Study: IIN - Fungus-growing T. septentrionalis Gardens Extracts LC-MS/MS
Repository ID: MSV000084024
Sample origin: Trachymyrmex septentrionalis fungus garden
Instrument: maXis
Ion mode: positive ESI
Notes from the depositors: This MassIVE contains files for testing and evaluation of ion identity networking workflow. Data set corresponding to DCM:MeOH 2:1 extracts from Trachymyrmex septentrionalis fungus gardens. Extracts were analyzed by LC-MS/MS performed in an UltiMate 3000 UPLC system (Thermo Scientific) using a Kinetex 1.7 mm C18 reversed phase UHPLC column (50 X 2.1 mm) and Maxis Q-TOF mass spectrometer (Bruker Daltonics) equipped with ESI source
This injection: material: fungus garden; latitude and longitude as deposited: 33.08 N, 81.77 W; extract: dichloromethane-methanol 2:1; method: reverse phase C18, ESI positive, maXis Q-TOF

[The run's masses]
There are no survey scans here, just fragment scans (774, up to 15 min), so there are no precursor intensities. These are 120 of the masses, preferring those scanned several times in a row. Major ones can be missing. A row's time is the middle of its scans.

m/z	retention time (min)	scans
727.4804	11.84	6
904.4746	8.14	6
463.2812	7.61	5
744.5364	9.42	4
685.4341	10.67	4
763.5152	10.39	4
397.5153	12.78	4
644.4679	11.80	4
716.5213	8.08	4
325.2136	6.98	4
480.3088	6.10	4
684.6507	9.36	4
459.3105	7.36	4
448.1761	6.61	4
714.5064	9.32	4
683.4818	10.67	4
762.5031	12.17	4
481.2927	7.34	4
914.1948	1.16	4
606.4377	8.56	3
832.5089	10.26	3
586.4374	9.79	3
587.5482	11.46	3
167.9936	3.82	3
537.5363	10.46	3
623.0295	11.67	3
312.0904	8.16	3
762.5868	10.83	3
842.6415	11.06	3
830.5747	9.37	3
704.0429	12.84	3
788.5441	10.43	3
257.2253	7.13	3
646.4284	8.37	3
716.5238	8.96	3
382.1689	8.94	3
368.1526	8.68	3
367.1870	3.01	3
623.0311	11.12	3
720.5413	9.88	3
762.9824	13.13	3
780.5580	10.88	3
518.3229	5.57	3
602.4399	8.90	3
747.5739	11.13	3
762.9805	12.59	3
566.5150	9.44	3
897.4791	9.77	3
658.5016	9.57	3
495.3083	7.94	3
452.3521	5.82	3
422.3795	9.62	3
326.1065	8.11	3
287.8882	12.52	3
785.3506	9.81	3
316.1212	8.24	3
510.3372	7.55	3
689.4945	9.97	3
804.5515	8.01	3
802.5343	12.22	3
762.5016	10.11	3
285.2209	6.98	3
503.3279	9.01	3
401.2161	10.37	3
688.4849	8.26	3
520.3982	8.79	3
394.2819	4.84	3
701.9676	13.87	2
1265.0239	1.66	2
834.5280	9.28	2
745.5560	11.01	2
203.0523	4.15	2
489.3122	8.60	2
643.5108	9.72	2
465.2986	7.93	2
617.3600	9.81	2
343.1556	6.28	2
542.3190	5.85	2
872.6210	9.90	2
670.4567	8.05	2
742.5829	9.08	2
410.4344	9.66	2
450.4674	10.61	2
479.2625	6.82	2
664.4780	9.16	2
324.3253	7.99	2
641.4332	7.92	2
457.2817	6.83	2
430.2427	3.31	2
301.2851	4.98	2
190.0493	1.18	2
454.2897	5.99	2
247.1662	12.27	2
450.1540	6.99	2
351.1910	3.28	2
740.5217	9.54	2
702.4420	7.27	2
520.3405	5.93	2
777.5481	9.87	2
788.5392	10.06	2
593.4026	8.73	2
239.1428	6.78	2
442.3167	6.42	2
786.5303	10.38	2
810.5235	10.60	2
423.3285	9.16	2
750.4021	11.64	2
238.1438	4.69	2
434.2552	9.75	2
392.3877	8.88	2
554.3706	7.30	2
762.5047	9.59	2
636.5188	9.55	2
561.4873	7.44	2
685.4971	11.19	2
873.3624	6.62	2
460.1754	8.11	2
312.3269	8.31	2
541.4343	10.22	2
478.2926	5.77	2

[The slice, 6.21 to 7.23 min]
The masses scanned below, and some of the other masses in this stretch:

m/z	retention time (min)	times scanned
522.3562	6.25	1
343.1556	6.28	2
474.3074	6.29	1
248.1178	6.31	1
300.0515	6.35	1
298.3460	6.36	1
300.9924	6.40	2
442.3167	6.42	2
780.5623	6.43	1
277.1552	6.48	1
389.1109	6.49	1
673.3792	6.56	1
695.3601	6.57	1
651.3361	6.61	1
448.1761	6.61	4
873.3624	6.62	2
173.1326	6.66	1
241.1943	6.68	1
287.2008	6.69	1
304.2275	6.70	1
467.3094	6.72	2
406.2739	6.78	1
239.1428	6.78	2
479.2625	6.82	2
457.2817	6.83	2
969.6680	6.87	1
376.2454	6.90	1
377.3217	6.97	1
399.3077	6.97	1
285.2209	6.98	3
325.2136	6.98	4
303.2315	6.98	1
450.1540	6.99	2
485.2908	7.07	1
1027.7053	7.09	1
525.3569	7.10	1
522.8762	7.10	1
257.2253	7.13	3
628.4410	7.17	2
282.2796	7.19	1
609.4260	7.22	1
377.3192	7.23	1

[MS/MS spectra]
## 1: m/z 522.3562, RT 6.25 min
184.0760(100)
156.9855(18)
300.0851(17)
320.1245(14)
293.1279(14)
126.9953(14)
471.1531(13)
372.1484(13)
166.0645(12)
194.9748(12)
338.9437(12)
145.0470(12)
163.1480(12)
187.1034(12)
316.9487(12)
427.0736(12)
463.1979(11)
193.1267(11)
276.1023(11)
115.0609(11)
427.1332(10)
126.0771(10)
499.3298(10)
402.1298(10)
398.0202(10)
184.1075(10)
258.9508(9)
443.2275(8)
Best ion formula, uncertain: C26H53NO7P+. Much of the strong signal is not assigned to this ion.

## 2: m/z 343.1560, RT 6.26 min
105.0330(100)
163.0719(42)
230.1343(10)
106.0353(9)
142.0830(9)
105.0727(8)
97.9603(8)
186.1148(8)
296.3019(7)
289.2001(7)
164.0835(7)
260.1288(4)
Tentatively Di(propylene glycol) dibenzoate, CC(COCC(C)OC(=O)c1ccccc1)OC(=O)c1ccccc1 or a related isomer (C20H22O5, [M+H]+). This scan alone may not settle the call. (p = 0.53).
Assigned peaks: 105.0330: C7H5O+
Chance of each structure for C20H22O5 [M+H]+: Di(propylene glycol) dibenzoate, CC(COCC(C)OC(=O)c1ccccc1)OC(=O)c1ccccc1: 0.39 | 2-(2-benzoyloxypropoxy)propyl benzoate, CC(COC(=O)c1ccccc1)OCC(C)OC(=O)c1ccccc1: 0.10 | 3-(2-benzoyloxypropoxy)propyl benzoate, CC(COCCCOC(=O)c1ccccc1)OC(=O)c1ccccc1: 0.10 | 3-(3-benzoyloxypropoxy)propyl benzoate, O=C(OCCCOCCCOC(=O)c1ccccc1)c1ccccc1: 0.10 | something else: 0.31

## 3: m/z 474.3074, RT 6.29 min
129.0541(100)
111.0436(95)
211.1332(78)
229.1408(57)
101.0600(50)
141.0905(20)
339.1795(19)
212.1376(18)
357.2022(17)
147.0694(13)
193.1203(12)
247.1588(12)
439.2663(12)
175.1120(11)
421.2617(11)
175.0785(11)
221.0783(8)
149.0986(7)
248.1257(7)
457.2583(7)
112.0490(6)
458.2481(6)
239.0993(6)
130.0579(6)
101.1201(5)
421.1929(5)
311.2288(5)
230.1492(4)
Ion formula C24H44NO8+; adduct and structure open. (p = 0.97).
Assigned peaks: 101.0600: C5H9O2+ | 111.0436: C6H7O2+ | 129.0541: C6H9O3+ | 141.0905: C8H13O2+ | 175.1120: C12H15O+ | 211.1332: C12H19O3+ | 421.2617: C24H37O6+ | 439.2663: C24H39O7+

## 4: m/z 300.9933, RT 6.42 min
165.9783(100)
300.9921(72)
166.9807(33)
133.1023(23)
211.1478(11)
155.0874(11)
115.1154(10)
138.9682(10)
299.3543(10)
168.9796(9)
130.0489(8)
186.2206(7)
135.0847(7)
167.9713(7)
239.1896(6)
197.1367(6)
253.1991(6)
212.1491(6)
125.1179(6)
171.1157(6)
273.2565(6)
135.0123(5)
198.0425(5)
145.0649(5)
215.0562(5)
Best ion formula, uncertain: C14H9N2S3+. (p = 0.58).
Assigned peaks: 165.9783: C7H4NS2+ | 300.9921: C14H9N2S3+ precursor

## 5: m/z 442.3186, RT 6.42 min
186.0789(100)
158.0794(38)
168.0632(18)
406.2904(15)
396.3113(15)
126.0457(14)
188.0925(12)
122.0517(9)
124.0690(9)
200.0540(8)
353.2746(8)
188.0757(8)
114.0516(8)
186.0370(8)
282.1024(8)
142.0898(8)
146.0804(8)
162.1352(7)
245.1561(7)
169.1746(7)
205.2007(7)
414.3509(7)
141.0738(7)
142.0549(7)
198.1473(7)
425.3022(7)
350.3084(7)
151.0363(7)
Best ion formula, uncertain: C24H44NO6+. This scan alone may not settle the call. Much of the strong signal is not assigned to this ion.

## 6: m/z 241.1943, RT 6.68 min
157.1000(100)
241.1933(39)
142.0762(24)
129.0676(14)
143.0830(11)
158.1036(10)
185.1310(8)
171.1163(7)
Ion formula C18H25+; adduct and structure open. (p = 1.00).
Assigned peaks: 157.1000: C12H13+ | 171.1163: C13H15+ | 185.1310: C14H17+ | 241.1933: C18H25+ precursor

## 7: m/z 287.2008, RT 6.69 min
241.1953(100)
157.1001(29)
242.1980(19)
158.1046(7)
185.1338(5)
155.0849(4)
Best ion formula, uncertain: C19H27O2+. (p = 0.61).
Assigned peaks: 155.0849: C12H11+ | 157.1001: C12H13+ | 185.1338: C14H17+ | 241.1953: C18H25+

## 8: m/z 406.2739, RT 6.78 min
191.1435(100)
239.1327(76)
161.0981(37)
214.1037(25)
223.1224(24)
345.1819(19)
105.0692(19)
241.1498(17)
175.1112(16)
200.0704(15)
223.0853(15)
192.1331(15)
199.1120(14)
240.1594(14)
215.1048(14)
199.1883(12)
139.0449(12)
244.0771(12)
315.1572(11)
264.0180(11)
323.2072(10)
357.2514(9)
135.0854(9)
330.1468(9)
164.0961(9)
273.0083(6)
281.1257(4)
Best ion formula, uncertain: C27H36NO2+.

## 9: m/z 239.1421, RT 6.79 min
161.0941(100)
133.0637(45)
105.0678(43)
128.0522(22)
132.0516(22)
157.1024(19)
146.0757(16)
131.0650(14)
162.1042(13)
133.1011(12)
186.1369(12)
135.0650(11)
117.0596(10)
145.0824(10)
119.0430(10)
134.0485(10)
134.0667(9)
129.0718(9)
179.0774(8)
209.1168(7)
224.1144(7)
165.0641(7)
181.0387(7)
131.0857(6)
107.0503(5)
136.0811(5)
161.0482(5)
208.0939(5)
Best ion formula, uncertain: C17H19O+. This scan alone may not settle the call. Much of the strong signal is not assigned to this ion.

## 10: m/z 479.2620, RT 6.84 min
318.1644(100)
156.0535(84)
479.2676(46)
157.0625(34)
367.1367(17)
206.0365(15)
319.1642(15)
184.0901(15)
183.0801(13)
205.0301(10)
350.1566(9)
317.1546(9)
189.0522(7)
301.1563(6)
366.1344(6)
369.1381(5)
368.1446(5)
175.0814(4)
Best ion formula, uncertain: C25H44NaO3S2+. (p = 0.65).
Assigned peaks: 157.0625: C9H10NaO+ | 189.0522: C9H10NaO3+ | 317.1546: C17H26NaO2S+ | 367.1367: C17H28NaO3S2+ | 479.2676: C25H44NaO3S2+ precursor

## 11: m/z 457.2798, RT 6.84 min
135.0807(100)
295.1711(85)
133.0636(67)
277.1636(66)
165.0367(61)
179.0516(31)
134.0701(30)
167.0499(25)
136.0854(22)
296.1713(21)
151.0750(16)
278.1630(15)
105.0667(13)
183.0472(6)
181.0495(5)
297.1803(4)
C25H45O3S2+; most likely C25H44O3S2 as [M+H]+. No structure assigned. (p = 0.81).
Assigned peaks: 133.0636: C9H9O+ | 135.0807: C9H11O+ | 151.0750: C9H11O2+ | 165.0367: C9H9OS+ | 179.0516: C10H11OS+ | 183.0472: C9H11O2S+ | 295.1711: C17H27O2S+

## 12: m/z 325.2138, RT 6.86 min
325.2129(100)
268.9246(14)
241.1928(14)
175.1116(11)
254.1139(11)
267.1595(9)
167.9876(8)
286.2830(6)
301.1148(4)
Ion formula C20H30NaO2+; adduct and structure open. Another ion of the same compound would help confirm this.

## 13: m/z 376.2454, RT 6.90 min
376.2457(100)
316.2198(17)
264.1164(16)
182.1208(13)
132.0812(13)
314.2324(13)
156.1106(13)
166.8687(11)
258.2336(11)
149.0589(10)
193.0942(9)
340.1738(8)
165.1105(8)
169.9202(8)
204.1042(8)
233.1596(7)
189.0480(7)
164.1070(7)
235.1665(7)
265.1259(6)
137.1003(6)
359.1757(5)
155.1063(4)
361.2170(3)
Best ion formula, uncertain: C20H35NNaO4+. This scan alone may not settle the call.

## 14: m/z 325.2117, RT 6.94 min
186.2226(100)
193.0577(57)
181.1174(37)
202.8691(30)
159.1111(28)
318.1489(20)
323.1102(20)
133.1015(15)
Ion formula C20H30NaO2+; adduct and structure open. Another ion of the same compound would help confirm this. Much of the strong signal is not assigned to this ion.

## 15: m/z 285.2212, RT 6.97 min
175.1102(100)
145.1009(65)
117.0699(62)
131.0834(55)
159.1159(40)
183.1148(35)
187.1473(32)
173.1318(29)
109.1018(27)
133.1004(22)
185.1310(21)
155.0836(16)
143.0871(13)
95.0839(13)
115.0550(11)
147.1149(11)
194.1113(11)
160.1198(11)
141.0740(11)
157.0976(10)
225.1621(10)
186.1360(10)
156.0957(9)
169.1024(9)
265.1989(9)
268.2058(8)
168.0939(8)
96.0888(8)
Ion formula C20H29O+; adduct and structure open. (p = 1.00). Likely class: Prenol lipids.
Assigned peaks: 109.1018: C8H13+ | 115.0550: C9H7+ | 117.0699: C9H9+ | 133.1004: C10H13+ | 145.1009: C11H13+ | 159.1159: C12H15+ | 169.1024: C13H13+ | 173.1318: C13H17+ | 175.1102: C12H15O+ | 185.1310: C14H17+ | 187.1473: C14H19+ | 225.1621: C17H21+

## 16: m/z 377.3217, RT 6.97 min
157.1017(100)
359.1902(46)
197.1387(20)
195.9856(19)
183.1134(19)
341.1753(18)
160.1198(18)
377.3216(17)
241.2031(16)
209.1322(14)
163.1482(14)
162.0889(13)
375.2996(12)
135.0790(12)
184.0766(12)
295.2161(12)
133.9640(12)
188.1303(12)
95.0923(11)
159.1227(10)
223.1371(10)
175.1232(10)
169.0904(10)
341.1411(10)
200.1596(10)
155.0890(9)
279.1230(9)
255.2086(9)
Best ion formula, uncertain: C28H41+. This scan alone may not settle the call. Much of the strong signal is not assigned to this ion.

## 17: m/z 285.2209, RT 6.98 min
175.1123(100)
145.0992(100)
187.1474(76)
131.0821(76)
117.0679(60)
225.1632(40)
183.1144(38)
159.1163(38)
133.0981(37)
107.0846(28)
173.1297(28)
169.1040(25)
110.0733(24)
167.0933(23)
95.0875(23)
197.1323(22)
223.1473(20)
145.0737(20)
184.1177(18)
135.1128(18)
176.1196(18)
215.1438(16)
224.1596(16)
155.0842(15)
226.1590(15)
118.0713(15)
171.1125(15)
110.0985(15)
Ion formula C20H29O+; adduct and structure open. This scan alone may not settle the call. Much of the strong signal is not assigned to this ion.

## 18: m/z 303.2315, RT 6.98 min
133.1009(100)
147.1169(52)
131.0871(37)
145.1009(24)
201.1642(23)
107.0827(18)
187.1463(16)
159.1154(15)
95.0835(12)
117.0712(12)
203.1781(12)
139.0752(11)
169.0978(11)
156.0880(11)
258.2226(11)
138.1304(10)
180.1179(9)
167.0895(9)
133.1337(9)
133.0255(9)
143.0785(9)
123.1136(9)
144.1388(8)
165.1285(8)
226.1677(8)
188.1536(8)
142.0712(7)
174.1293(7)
Ion formula C20H31O2+; adduct and structure open. (p = 1.00).
Assigned peaks: 133.1009: C10H13+ | 139.0752: C8H11O2+ | 145.1009: C11H13+ | 147.1169: C11H15+ | 159.1154: C12H15+ | 165.1285: C11H17O+ | 201.1642: C15H21+ | 203.1781: C15H23+

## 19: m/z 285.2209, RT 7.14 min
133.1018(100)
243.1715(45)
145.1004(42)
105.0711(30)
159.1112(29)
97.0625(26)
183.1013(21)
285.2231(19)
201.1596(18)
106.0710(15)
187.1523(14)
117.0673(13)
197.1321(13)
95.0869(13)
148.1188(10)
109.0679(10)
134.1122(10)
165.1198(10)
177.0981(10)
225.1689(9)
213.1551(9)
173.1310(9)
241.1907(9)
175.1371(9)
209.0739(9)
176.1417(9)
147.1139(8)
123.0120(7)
C20H29O+; most likely C20H28O as [M+H]+. No structure assigned.

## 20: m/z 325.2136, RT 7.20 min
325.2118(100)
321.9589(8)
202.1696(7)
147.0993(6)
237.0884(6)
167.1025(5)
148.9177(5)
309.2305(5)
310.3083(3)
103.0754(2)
Ion formula C20H30NaO2+; adduct and structure open. Another ion of the same compound would help confirm this.

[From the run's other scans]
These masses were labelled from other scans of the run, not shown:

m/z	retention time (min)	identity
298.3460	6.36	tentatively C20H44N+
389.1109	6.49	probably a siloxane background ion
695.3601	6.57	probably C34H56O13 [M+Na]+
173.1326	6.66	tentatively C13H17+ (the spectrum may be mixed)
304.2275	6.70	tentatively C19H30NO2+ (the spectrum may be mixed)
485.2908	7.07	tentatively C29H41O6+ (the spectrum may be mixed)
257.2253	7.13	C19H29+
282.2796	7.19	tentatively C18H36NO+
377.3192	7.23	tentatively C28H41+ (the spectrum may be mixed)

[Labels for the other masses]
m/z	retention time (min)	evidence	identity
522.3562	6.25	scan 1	tentatively C26H53NO7P+ (the spectrum may be mixed)
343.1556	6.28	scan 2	tentatively Di(propylene glycol) dibenzoate or an isomer, C20H22O5 [M+H]+, usually a lab contaminant
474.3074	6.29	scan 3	C24H44NO8+
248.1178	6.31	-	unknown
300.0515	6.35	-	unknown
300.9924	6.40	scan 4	tentatively C14H9N2S3+
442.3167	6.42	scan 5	tentatively C24H44NO6+ (the spectrum may be mixed)
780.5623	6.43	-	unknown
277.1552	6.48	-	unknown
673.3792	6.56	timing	probably [M+H]+ of the molecule that gives 695.3601 (C34H56O13)
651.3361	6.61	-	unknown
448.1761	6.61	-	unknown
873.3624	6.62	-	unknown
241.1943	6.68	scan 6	C18H25+
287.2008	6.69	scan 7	tentatively C19H27O2+
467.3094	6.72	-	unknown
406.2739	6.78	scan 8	tentatively C27H36NO2+
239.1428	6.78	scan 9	tentatively C17H19O+ (the spectrum may be mixed)
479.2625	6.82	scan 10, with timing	probably [M+Na]+ of the molecule that gives 457.2817 (C25H44O3S2)
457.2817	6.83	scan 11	probably C25H44O3S2 [M+H]+
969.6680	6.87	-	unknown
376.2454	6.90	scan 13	tentatively C20H35NNaO4+
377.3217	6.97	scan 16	tentatively C28H41+ (the spectrum may be mixed)
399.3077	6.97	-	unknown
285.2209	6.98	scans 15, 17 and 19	probably C20H28O [M+H]+
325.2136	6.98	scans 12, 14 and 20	probably C20H30NaO2+
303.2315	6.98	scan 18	C20H31O2+
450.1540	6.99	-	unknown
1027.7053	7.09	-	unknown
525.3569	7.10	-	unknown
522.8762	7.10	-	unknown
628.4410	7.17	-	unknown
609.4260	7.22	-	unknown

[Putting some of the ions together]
- At 6.57 min, 2 masses probably come from one molecule, C34H56O13: 695.3601 [M+Na]+ and 673.3792 [M+H]+.
- At 6.83 min, 2 masses probably come from one molecule, C25H44O3S2: 457.2817 [M+H]+ and 479.2625 [M+Na]+.